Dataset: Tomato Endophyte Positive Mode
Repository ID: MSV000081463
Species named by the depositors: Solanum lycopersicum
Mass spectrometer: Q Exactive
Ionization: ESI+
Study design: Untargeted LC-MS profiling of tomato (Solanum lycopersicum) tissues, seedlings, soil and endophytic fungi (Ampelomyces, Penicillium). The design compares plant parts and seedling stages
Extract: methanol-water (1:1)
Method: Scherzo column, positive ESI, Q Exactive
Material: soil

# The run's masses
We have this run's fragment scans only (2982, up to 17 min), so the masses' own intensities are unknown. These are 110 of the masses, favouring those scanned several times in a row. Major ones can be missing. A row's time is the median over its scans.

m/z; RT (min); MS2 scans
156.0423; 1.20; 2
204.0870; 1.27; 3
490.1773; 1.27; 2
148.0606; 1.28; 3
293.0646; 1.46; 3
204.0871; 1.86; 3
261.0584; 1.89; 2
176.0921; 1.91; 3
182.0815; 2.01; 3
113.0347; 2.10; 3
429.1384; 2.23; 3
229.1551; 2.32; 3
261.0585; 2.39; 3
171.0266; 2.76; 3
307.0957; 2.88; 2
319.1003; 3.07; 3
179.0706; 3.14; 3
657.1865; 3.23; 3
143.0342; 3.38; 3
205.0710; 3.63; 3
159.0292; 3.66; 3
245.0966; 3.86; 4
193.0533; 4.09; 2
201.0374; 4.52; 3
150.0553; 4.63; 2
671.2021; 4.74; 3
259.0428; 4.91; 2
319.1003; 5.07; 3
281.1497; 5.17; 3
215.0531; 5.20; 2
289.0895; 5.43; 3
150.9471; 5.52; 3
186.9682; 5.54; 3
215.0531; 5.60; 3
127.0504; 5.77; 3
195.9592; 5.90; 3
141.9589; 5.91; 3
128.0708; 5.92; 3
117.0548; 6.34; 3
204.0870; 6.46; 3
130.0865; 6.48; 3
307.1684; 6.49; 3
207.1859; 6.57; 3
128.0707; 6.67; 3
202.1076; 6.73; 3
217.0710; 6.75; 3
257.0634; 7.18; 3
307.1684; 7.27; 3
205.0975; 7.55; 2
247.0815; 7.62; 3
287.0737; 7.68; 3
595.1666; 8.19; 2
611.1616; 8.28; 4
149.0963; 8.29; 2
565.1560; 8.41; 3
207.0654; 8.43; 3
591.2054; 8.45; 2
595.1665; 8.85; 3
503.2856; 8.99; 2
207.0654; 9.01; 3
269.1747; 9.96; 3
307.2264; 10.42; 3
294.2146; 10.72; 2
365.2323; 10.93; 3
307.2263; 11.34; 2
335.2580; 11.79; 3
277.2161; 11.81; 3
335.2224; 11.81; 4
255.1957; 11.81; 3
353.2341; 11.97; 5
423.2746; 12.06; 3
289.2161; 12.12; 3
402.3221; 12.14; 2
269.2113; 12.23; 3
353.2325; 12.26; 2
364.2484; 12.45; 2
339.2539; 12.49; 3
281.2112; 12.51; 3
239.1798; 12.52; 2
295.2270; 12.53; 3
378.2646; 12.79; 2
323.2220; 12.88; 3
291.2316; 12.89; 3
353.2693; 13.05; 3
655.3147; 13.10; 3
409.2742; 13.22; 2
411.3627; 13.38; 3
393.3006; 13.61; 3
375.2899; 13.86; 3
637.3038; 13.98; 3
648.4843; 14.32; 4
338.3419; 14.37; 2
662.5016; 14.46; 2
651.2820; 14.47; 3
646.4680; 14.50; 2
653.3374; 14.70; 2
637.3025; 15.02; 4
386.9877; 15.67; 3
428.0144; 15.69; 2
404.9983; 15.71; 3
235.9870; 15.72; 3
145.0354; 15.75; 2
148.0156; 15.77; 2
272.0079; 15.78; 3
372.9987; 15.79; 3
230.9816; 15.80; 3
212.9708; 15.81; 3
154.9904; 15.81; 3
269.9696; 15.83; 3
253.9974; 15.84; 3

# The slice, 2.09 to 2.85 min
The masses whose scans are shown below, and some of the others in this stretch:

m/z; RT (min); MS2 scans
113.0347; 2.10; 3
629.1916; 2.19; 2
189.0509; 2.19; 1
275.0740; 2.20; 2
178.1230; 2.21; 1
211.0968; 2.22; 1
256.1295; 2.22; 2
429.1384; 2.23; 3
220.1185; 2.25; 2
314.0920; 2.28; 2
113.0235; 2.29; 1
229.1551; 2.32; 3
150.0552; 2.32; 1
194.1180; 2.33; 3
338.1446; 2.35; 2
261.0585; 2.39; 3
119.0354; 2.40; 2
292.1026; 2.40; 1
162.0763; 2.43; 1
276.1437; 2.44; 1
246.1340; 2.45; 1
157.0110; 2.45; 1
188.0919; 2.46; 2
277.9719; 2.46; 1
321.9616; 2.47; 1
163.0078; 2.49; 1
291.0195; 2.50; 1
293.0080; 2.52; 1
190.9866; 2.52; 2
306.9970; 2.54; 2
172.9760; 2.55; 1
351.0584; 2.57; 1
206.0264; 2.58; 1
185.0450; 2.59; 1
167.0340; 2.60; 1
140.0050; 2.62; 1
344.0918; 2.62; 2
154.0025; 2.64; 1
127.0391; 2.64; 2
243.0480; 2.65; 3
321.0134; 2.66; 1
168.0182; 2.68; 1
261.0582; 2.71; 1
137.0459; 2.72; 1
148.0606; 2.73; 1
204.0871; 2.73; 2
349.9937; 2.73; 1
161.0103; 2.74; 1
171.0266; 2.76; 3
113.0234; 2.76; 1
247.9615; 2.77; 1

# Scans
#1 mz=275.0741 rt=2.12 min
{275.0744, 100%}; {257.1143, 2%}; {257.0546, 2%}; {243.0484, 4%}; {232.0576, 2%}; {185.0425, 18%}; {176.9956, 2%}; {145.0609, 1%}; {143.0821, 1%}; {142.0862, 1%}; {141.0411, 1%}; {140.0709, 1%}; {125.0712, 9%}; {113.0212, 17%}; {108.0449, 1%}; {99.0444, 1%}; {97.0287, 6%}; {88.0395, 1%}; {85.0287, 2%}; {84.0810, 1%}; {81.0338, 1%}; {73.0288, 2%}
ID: Likely formula C9H16O8 ([M+Na]+, ion C9H16NaO8+).
Fragment ions: 275.0744 C9H16NaO8+ (precursor); 243.0484 C8H12NaO7+ (loss of CH4O); 185.0425 C6H10NaO5+ (loss of C3H6O3); 113.0212 C3H6NaO3+ (loss of C6H10O5); 97.0287 C5H5O2+; 85.0287 C4H5O2+ (loss of C5H11NaO6); 73.0288 C3H5O2+

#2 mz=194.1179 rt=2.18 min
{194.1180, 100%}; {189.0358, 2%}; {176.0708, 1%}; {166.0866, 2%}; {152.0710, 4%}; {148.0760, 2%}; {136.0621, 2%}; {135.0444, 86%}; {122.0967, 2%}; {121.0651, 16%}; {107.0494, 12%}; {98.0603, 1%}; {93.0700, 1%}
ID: Ion formula C11H16NO2+; adduct and structure open.
Fragment ions: 194.1180 C11H16NO2+ (precursor); 152.0710 C8H10NO2+ (loss of C3H6); 135.0444 C8H7O2+ (loss of C3H9N); 121.0651 C8H9O+ (loss of C3H7NO); 107.0494 C7H7O+ (loss of C4H9NO)

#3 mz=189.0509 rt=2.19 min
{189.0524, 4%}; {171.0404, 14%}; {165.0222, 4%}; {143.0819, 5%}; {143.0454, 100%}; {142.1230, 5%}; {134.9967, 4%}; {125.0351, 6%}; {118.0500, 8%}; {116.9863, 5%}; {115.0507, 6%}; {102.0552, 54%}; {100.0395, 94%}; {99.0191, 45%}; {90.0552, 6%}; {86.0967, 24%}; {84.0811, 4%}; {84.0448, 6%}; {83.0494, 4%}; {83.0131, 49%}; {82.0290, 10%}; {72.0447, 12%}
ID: Likely formula C6H8N2O5 ([M+H]+, ion C6H9N2O5+).
Fragment ions: 189.0524 C6H9N2O5+ (precursor); 171.0404 C6H7N2O4+ (loss of H2O); 143.0454 C5H7N2O3+ (loss of CH2O2); 125.0351 C5H5N2O2+ (loss of CH2O2 + H2O); 118.0500 C4H8NO3+ (loss of C2HNO2); 115.0507 C4H7N2O2+ (loss of C2H2O3); 102.0552 C4H8NO2+ (loss of C2HNO3); 100.0395 C4H6NO2+ (loss of C2H3NO3); 99.0191 C3H3N2O2+ (loss of C3H6O3); 90.0552 C3H8NO2+ (loss of C3HNO3); 84.0448 C4H6NO+ (loss of C2H3NO4); 83.0131 C4H3O2+ (loss of C2H6N2O3); 82.0290 C4H4NO+ (loss of C2H5NO4); 72.0447 C3H6NO+ (loss of C3H3NO4)
Chance of each structure for C6H8N2O5 [M+H]+: O=C1NC(=O)C(CC(O)C(=O)O)N1 (in silico) 18%; something else 82%

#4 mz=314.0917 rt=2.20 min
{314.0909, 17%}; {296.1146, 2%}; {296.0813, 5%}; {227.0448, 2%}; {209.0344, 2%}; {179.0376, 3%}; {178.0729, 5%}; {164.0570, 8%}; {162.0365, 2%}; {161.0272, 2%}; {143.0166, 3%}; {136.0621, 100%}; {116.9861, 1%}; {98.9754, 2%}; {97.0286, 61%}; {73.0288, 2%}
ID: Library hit: 5'-Deoxy-5'-(methylsulfinyl)adenosine; C11H15N5O4S; [M+H]+; CS(=O)CC1OC(n2cnc3c(N)ncnc32)C(O)C1O.
Fragment ions: 314.0909 C11H16N5O4S+ (precursor); 178.0729 C7H8N5O+ (loss of C4H8O3S); 164.0570 C6H6N5O+ (loss of C5H10O3S); 143.0166 C6H7O2S+ (loss of C5H9N5O2); 136.0621 C5H6N5+ protonated adenine; 97.0286 C5H5O2+

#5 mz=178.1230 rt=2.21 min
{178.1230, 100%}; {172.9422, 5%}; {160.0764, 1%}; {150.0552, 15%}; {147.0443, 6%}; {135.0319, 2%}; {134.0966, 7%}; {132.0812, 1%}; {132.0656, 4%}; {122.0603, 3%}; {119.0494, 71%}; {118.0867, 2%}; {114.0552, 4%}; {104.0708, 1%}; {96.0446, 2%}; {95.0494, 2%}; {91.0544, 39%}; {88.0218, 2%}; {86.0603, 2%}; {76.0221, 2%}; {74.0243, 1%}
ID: Ion formula C11H16NO+; adduct and structure open.
Fragment ions: 178.1230 C11H16NO+ (precursor); 134.0966 C9H12N+ (loss of C2H4O); 122.0603 C7H8NO+ (loss of C4H8); 119.0494 C8H7O+ (loss of C3H9N); 91.0544 C7H7+ (loss of C4H9NO)
Chance of each structure for C11H16NO [M]+: [(E)-2-(4-hydroxyphenyl)ethenyl]-trimethylazanium, C[N+](C)(C)C=Cc1ccc(O)cc1 12%; trimethyl(phenacyl)azanium, C[N+](C)(C)CC(=O)c1ccccc1 10%; trimethyl-(4-methylbenzoyl)azanium, Cc1ccc(C(=O)[N+](C)(C)C)cc1 6%; (2-formylphenyl)methyl-trimethylazanium, C[N+](C)(C)Cc1ccccc1C=O 5%; something else 67%

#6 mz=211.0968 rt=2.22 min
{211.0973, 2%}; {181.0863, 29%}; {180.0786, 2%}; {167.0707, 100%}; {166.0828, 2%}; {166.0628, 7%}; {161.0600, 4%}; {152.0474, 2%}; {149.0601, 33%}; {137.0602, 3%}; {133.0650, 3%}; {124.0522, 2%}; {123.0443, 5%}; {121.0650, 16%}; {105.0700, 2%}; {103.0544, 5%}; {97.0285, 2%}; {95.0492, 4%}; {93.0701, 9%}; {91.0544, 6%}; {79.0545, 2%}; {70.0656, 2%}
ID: Ion formula C11H15O4+; adduct and structure open.
Fragment ions: 211.0973 C11H15O4+ (precursor); 181.0863 C10H13O3+ (loss of CH2O); 167.0707 C9H11O3+ (loss of C2H4O); 149.0601 C9H9O2+ (loss of C2H6O2); 123.0443 C7H7O2+ (loss of C4H8O2); 121.0650 C8H9O+ (loss of C3H6O3); 103.0544 C8H7+ (loss of C3H8O4); 95.0492 C6H7O+ (loss of C5H8O3); 93.0701 C7H9+ (loss of C4H6O4); 91.0544 C7H7+ (loss of C4H8O4)

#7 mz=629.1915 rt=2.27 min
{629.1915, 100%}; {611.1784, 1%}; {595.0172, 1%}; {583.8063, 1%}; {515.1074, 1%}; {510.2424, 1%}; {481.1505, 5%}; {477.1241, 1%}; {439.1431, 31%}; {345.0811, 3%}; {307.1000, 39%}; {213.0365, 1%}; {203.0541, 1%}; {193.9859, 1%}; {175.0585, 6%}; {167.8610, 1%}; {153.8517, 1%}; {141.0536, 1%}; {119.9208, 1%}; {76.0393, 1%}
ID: Likely formula C22H38O19 ([M+Na]+, ion C22H38NaO19+).
Fragment ions: 629.1915 C22H38NaO19+ (precursor); 439.1431 C15H28NaO13+ (loss of C7H10O6); 307.1000 C10H20NaO9+; 175.0585 C5H12NaO5+
Chance of each structure for C22H38O19 [M+Na]+: COC1C(C(=O)O)OC(OC2C(OC3COC(OC(CO)C(O)C(O)CO)C(O)C3O)OCC(O)C2O)C(O)C1O 45%; something else 55%

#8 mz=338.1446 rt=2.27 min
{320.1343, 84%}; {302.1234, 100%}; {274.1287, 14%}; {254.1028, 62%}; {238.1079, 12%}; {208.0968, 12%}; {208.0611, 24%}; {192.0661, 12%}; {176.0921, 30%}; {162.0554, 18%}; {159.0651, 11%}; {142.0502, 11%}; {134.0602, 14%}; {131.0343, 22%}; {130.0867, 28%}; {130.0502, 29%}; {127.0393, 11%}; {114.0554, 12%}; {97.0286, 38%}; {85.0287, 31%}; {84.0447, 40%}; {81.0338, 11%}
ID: Likely formula C13H23NO9 ([M+H]+, ion C13H24NO9+).
Fragment ions: 320.1343 C13H22NO8+ (loss of H2O); 302.1234 C13H20NO7+ (loss of 2 H2O); 274.1287 C12H20NO6+ (loss of CH2O2 + H2O); 254.1028 C12H16NO5+; 238.1079 C12H16NO4+; 208.0968 C11H14NO3+; 208.0611 C10H10NO4+; 192.0661 C10H10NO3+; 176.0921 C7H14NO4+ (loss of C6H10O5); 162.0554 C9H8NO2+; 159.0651 C7H11O4+ (loss of C6H13NO5); 142.0502 C6H8NO3+ (loss of C7H16O6); 134.0602 C8H8NO+; 131.0343 C5H7O4+; 130.0867 C6H12NO2+; 130.0502 C5H8NO3+; 127.0393 C6H7O3+; 114.0554 C5H8NO2+; 97.0286 C5H5O2+; 85.0287 C4H5O2+; 84.0447 C4H6NO+; 81.0338 C5H5O+
Chance of each structure for C13H23NO9 [M+H]+: CCOC(=O)CCC(NCC(=O)C(O)C(O)C(O)CO)C(=O)O (in silico) 15%; something else 85%

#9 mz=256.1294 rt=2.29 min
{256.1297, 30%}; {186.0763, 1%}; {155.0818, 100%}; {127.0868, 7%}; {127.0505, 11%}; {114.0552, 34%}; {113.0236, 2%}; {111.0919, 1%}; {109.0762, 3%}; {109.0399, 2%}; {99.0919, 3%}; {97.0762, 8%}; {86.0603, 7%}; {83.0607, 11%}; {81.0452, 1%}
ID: Ion formula C11H18N3O4+; adduct and structure open. Likely class: Carboxylic acids and derivatives.
Fragment ions: 256.1297 C11H18N3O4+ (precursor); 155.0818 C7H11N2O2+ (loss of C4H7NO2); 127.0868 C6H11N2O+ (loss of C5H7NO3); 127.0505 C5H7N2O2+ (loss of C6H11NO2); 114.0552 C5H8NO2+ (loss of C6H10N2O2); 97.0762 C5H9N2+ (loss of C6H9NO4); 86.0603 C4H8NO+ (loss of C7H10N2O3); 83.0607 C4H7N2+ (loss of C7H11NO4)

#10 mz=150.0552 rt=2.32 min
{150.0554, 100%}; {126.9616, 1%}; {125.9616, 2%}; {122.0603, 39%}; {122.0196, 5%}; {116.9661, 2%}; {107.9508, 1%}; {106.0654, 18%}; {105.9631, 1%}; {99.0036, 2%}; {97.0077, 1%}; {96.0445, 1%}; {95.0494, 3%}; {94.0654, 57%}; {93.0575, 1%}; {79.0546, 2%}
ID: Ion formula C8H8NO2+; adduct and structure open.
Fragment ions: 150.0554 C8H8NO2+ (precursor); 122.0603 C7H8NO+ (loss of CO); 106.0654 C7H8N+ (loss of CO2); 95.0494 C6H7O+ (loss of C2HNO); 94.0654 C6H8N+ (loss of C2O2)

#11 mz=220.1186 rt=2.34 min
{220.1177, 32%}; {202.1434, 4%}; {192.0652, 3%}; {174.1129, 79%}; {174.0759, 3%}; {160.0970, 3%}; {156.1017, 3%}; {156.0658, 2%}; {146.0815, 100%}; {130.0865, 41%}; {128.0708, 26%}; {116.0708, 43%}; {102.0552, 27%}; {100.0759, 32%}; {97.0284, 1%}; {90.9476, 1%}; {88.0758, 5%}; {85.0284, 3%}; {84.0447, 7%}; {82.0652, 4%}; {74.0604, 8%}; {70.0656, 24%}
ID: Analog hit: 2-Amino-4-ethoxy-3-hydroxybutanoic acid | CCOCC(O)C(N)C(=O)O | [M+H]+ | delta +56.0262 | +C3H4O. 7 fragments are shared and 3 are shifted. So [M+H]+ of C9H17NO5. The formula is firmer than the structure.
Fragment ions: 220.1177 C9H18NO5+ (precursor); 174.1129 C8H16NO3+ (loss of CH2O2); 174.0759 C7H12NO4+ (loss of C2H6O); 156.1017 C8H14NO2+ (loss of CH2O2 + H2O); 146.0815 C6H12NO3+ (loss of C3H6O2); 130.0865 C6H12NO2+ (loss of C3H6O3); 128.0708 C6H10NO2+ (loss of C3H8O3); 116.0708 C5H10NO2+ (loss of C4H8O3); 102.0552 C4H8NO2+ (loss of C5H10O3); 100.0759 C5H10NO+ (loss of C4H8O4); 88.0758 C4H10NO+ (loss of C5H8O4); 82.0652 C5H8N+ (loss of C4H10O5); 74.0604 C3H8NO+ (loss of C6H10O4); 70.0656 C4H8N+ (loss of C5H10O5)

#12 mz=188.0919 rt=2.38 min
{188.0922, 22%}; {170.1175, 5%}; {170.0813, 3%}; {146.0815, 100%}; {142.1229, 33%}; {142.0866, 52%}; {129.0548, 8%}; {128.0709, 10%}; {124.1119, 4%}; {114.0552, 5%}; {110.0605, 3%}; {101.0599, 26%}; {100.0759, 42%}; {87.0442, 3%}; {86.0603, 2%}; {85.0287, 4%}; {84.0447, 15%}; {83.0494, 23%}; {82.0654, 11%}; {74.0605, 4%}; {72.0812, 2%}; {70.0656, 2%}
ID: Ion formula C8H14NO4+; adduct and structure open.
Fragment ions: 188.0922 C8H14NO4+ (precursor); 146.0815 C6H12NO3+ (loss of C2H2O); 142.0866 C7H12NO2+ (loss of CH2O2); 129.0548 C6H9O3+ (loss of C2H5NO); 128.0709 C6H10NO2+ (loss of C2H4O2); 114.0552 C5H8NO2+ (loss of C3H6O2); 101.0599 C5H9O2+ (loss of C3H5NO2); 100.0759 C5H10NO+ (loss of C3H4O3); 84.0447 C4H6NO+ (loss of C4H8O3); 83.0494 C5H7O+ (loss of C3H7NO3); 82.0654 C5H8N+ (loss of C3H6O4)

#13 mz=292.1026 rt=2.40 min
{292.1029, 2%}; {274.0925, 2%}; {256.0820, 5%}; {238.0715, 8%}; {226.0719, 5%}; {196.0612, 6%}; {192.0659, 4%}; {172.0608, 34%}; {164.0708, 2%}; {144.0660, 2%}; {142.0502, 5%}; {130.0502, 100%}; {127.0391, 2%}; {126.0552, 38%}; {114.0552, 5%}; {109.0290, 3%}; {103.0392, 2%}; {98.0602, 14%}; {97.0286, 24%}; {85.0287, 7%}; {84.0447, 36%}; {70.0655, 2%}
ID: Ion formula C11H18NO8+; adduct and structure open.
Fragment ions: 292.1029 C11H18NO8+ (precursor); 256.0820 C11H14NO6+ (loss of 2 H2O); 238.0715 C11H12NO5+ (loss of 3 H2O); 226.0719 C10H12NO5+; 196.0612 C9H10NO4+; 172.0608 C7H10NO4+ (loss of C4H8O4); 142.0502 C6H8NO3+ (loss of C5H10O5); 130.0502 C5H8NO3+ (loss of C6H10O5); 126.0552 C6H8NO2+ (loss of C5H10O6); 114.0552 C5H8NO2+ (loss of C6H10O6); 98.0602 C5H8NO+ (loss of C6H10O7); 97.0286 C5H5O2+ (loss of C6H13NO6); 85.0287 C4H5O2+; 84.0447 C4H6NO+

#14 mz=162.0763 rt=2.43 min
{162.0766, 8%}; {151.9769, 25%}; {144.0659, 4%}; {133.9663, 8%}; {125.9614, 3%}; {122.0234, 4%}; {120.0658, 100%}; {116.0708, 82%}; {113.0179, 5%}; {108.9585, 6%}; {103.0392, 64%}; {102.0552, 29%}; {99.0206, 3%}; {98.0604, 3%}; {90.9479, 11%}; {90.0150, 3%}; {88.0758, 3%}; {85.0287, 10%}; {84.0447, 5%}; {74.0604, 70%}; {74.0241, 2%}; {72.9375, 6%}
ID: Likely formula C6H11NO4 ([M+H]+, ion C6H12NO4+).
Fragment ions: 162.0766 C6H12NO4+ (precursor); 144.0659 C6H10NO3+ (loss of H2O); 120.0658 C4H10NO3+ (loss of C2H2O); 116.0708 C5H10NO2+ (loss of CH2O2); 103.0392 C4H7O3+ (loss of C2H5NO); 102.0552 C4H8NO2+ (loss of C2H4O2); 85.0287 C4H5O2+ (loss of C2H7NO2); 84.0447 C4H6NO+ (loss of C2H6O3); 74.0604 C3H8NO+ (loss of C3H4O3)

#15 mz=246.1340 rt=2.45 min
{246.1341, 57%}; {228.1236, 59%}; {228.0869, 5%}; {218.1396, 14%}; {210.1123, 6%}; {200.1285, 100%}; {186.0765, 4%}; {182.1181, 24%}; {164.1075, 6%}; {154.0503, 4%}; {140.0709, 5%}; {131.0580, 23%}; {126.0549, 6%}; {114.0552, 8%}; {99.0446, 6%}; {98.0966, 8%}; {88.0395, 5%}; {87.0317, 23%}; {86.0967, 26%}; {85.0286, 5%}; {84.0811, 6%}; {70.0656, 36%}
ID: Ion formula C11H20NO5+; adduct and structure open.
Fragment ions: 246.1341 C11H20NO5+ (precursor); 228.1236 C11H18NO4+ (loss of H2O); 218.1396 C10H20NO4+ (loss of CO); 210.1123 C11H16NO3+ (loss of 2 H2O); 200.1285 C10H18NO3+ (loss of CH2O2); 186.0765 C8H12NO4+ (loss of C3H8O); 182.1181 C10H16NO2+ (loss of CH2O2 + H2O); 164.1075 C10H14NO+; 140.0709 C7H10NO2+ (loss of C4H10O3); 126.0549 C6H8NO2+ (loss of C5H12O3); 114.0552 C5H8NO2+ (loss of C6H12O3); 99.0446 C5H7O2+ (loss of C6H13NO3); 98.0966 C6H12N+ (loss of C5H8O5); 88.0395 C3H6NO2+ (loss of C8H14O3); 86.0967 C5H12N+ (loss of C6H8O5); 85.0286 C4H5O2+ (loss of C7H15NO3); 84.0811 C5H10N+ (loss of C6H10O5); 70.0656 C4H8N+ (loss of C7H12O5)

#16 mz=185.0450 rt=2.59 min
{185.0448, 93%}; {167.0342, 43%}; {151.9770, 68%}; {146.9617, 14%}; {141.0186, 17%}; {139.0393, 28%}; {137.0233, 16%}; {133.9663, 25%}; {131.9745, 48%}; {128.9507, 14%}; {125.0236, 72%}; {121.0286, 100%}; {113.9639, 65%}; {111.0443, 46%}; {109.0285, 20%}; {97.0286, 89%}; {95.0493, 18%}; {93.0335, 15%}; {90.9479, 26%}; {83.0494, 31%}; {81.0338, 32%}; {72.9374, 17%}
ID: Ion formula C8H9O5+; adduct and structure open.
Fragment ions: 185.0448 C8H9O5+ (precursor); 167.0342 C8H7O4+ (loss of H2O); 141.0186 C6H5O4+ (loss of C2H4O); 139.0393 C7H7O3+ (loss of CH2O2); 137.0233 C7H5O3+ (loss of CH4O2); 125.0236 C6H5O3+ (loss of C2H4O2); 121.0286 C7H5O2+ (loss of CH2O2 + H2O); 111.0443 C6H7O2+ (loss of C2H2O3); 109.0285 C6H5O2+ (loss of C2H4O3); 97.0286 C5H5O2+ (loss of C3H4O3); 95.0493 C6H7O+ (loss of C2H2O4); 93.0335 C6H5O+ (loss of C2H4O4); 83.0494 C5H7O+ (loss of C3H2O4); 81.0338 C5H5O+ (loss of C3H4O4)

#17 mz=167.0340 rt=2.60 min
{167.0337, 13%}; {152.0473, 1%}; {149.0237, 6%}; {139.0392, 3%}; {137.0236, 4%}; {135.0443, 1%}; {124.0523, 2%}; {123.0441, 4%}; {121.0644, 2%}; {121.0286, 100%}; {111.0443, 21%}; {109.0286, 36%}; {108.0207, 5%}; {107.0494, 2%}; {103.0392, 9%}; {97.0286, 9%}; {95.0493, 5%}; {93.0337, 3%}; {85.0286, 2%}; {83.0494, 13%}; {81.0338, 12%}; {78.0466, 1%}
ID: Ion formula C8H7O4+; adduct and structure open.
Fragment ions: 167.0337 C8H7O4+ (precursor); 149.0237 C8H5O3+ (loss of H2O); 123.0441 C7H7O2+ (loss of CO2); 121.0286 C7H5O2+ (loss of CH2O2); 111.0443 C6H7O2+ (loss of C2O2); 109.0286 C6H5O2+ (loss of C2H2O2); 97.0286 C5H5O2+ (loss of C3H2O2); 95.0493 C6H7O+ (loss of C2O3); 83.0494 C5H7O+ (loss of C3O3); 81.0338 C5H5O+ (loss of C3H2O3)

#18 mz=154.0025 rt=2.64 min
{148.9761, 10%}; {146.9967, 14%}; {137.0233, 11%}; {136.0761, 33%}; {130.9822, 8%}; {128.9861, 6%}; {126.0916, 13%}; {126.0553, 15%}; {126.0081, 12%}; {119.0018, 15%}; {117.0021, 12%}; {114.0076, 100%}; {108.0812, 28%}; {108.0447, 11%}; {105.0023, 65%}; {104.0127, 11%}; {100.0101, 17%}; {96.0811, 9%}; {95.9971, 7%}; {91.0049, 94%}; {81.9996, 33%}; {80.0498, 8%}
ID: Precursor loses CO to 126.0081. Formula: undetermined. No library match.

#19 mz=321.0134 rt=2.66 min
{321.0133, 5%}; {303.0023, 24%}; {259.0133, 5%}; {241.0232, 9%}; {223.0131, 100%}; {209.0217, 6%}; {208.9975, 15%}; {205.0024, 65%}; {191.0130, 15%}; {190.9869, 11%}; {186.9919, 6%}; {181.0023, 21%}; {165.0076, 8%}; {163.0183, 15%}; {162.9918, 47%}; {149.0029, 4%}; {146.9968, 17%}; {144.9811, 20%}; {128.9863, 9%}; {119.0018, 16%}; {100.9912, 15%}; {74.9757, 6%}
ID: Likely calcium adduct ion: CaC9H13O10+.

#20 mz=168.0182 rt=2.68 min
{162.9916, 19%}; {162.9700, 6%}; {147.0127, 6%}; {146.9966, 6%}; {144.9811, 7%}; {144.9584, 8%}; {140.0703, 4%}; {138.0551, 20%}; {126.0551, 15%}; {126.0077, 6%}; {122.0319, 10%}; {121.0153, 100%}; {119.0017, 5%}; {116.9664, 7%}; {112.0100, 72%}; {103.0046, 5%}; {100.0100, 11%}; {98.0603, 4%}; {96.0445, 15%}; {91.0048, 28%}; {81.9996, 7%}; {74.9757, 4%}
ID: Formula: undetermined. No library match.

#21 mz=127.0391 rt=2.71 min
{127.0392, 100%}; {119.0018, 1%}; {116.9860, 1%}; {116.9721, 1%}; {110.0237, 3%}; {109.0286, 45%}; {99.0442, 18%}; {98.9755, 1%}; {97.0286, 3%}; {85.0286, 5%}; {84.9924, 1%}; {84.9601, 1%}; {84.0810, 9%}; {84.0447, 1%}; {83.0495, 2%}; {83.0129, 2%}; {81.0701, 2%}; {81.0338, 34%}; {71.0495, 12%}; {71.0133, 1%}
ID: Precursor loses H2O to 109.0286, CO to 99.0442, C2H2O to 85.0286, CH2O2 to 81.0338. Small ions: 109.0286 C6H5O2+, 99.0442 C5H7O2+, 97.0286 C5H5O2+, 85.0286 C4H5O2+, 81.0338 C5H5O+, 71.0495 C4H7O+. Formula: undetermined. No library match.

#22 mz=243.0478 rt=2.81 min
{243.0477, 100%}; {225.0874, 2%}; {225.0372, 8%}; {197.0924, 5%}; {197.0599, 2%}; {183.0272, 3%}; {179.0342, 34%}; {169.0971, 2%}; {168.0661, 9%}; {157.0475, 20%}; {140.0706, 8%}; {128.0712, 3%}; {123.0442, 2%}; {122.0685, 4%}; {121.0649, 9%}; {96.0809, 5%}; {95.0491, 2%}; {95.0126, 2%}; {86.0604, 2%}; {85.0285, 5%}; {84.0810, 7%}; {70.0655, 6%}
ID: Precursor loses H2O to 225.0372, C3H2O3 to 157.0475. Small ions: 95.0126 C5H3O2+, 85.0285 C4H5O2+. Formula: undetermined. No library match.

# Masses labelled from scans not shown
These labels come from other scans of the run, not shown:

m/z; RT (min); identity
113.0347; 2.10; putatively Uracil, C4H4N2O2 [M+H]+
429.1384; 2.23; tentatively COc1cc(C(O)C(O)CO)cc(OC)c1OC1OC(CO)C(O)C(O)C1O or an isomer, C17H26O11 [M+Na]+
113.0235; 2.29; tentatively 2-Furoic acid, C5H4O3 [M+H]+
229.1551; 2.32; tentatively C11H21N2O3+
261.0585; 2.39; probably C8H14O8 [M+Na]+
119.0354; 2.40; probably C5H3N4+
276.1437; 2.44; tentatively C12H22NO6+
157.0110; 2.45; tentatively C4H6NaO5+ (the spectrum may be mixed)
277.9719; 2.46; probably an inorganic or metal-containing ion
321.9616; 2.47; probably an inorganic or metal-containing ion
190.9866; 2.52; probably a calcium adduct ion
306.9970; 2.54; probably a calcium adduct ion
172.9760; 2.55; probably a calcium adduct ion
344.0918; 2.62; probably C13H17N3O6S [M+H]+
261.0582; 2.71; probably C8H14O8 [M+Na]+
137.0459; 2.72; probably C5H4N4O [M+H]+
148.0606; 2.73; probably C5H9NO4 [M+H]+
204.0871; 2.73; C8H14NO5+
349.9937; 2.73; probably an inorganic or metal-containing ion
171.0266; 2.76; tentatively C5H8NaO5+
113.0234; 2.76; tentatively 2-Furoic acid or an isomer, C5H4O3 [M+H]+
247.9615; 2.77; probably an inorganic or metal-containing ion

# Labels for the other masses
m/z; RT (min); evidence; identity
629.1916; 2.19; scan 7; probably C22H38O19 [M+Na]+
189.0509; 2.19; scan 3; probably C6H8N2O5 [M+H]+
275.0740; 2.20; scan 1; probably C9H16O8 [M+Na]+
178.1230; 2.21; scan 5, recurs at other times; C11H16NO+ (perhaps background, or a peak's tail)
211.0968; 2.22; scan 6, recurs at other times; C11H15O4+ (perhaps background, or a peak's tail)
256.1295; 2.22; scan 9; C11H18N3O4+
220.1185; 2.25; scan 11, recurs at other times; probably C9H17NO5 [M+H]+ (perhaps background, or a peak's tail)
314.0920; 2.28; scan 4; putatively 5'-Deoxy-5'-(methylsulfinyl)adenosine, C11H15N5O4S [M+H]+
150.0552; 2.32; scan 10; C8H8NO2+
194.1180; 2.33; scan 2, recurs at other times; C11H16NO2+ (perhaps background, or a peak's tail)
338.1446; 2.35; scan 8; probably C13H23NO9 [M+H]+
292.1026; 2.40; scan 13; C11H18NO8+
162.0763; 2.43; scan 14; probably C6H11NO4 [M+H]+
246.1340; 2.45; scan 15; C11H20NO5+
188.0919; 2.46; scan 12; C8H14NO4+
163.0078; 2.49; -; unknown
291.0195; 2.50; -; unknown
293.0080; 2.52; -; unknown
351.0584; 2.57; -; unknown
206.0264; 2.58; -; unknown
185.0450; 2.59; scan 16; C8H9O5+
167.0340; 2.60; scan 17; C8H7O4+
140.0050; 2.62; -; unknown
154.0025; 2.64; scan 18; unknown
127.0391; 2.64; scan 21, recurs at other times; unknown (perhaps background, or a peak's tail)
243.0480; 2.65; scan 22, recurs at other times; unknown (perhaps background, or a peak's tail)
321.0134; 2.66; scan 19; probably a calcium adduct ion
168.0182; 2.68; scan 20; unknown
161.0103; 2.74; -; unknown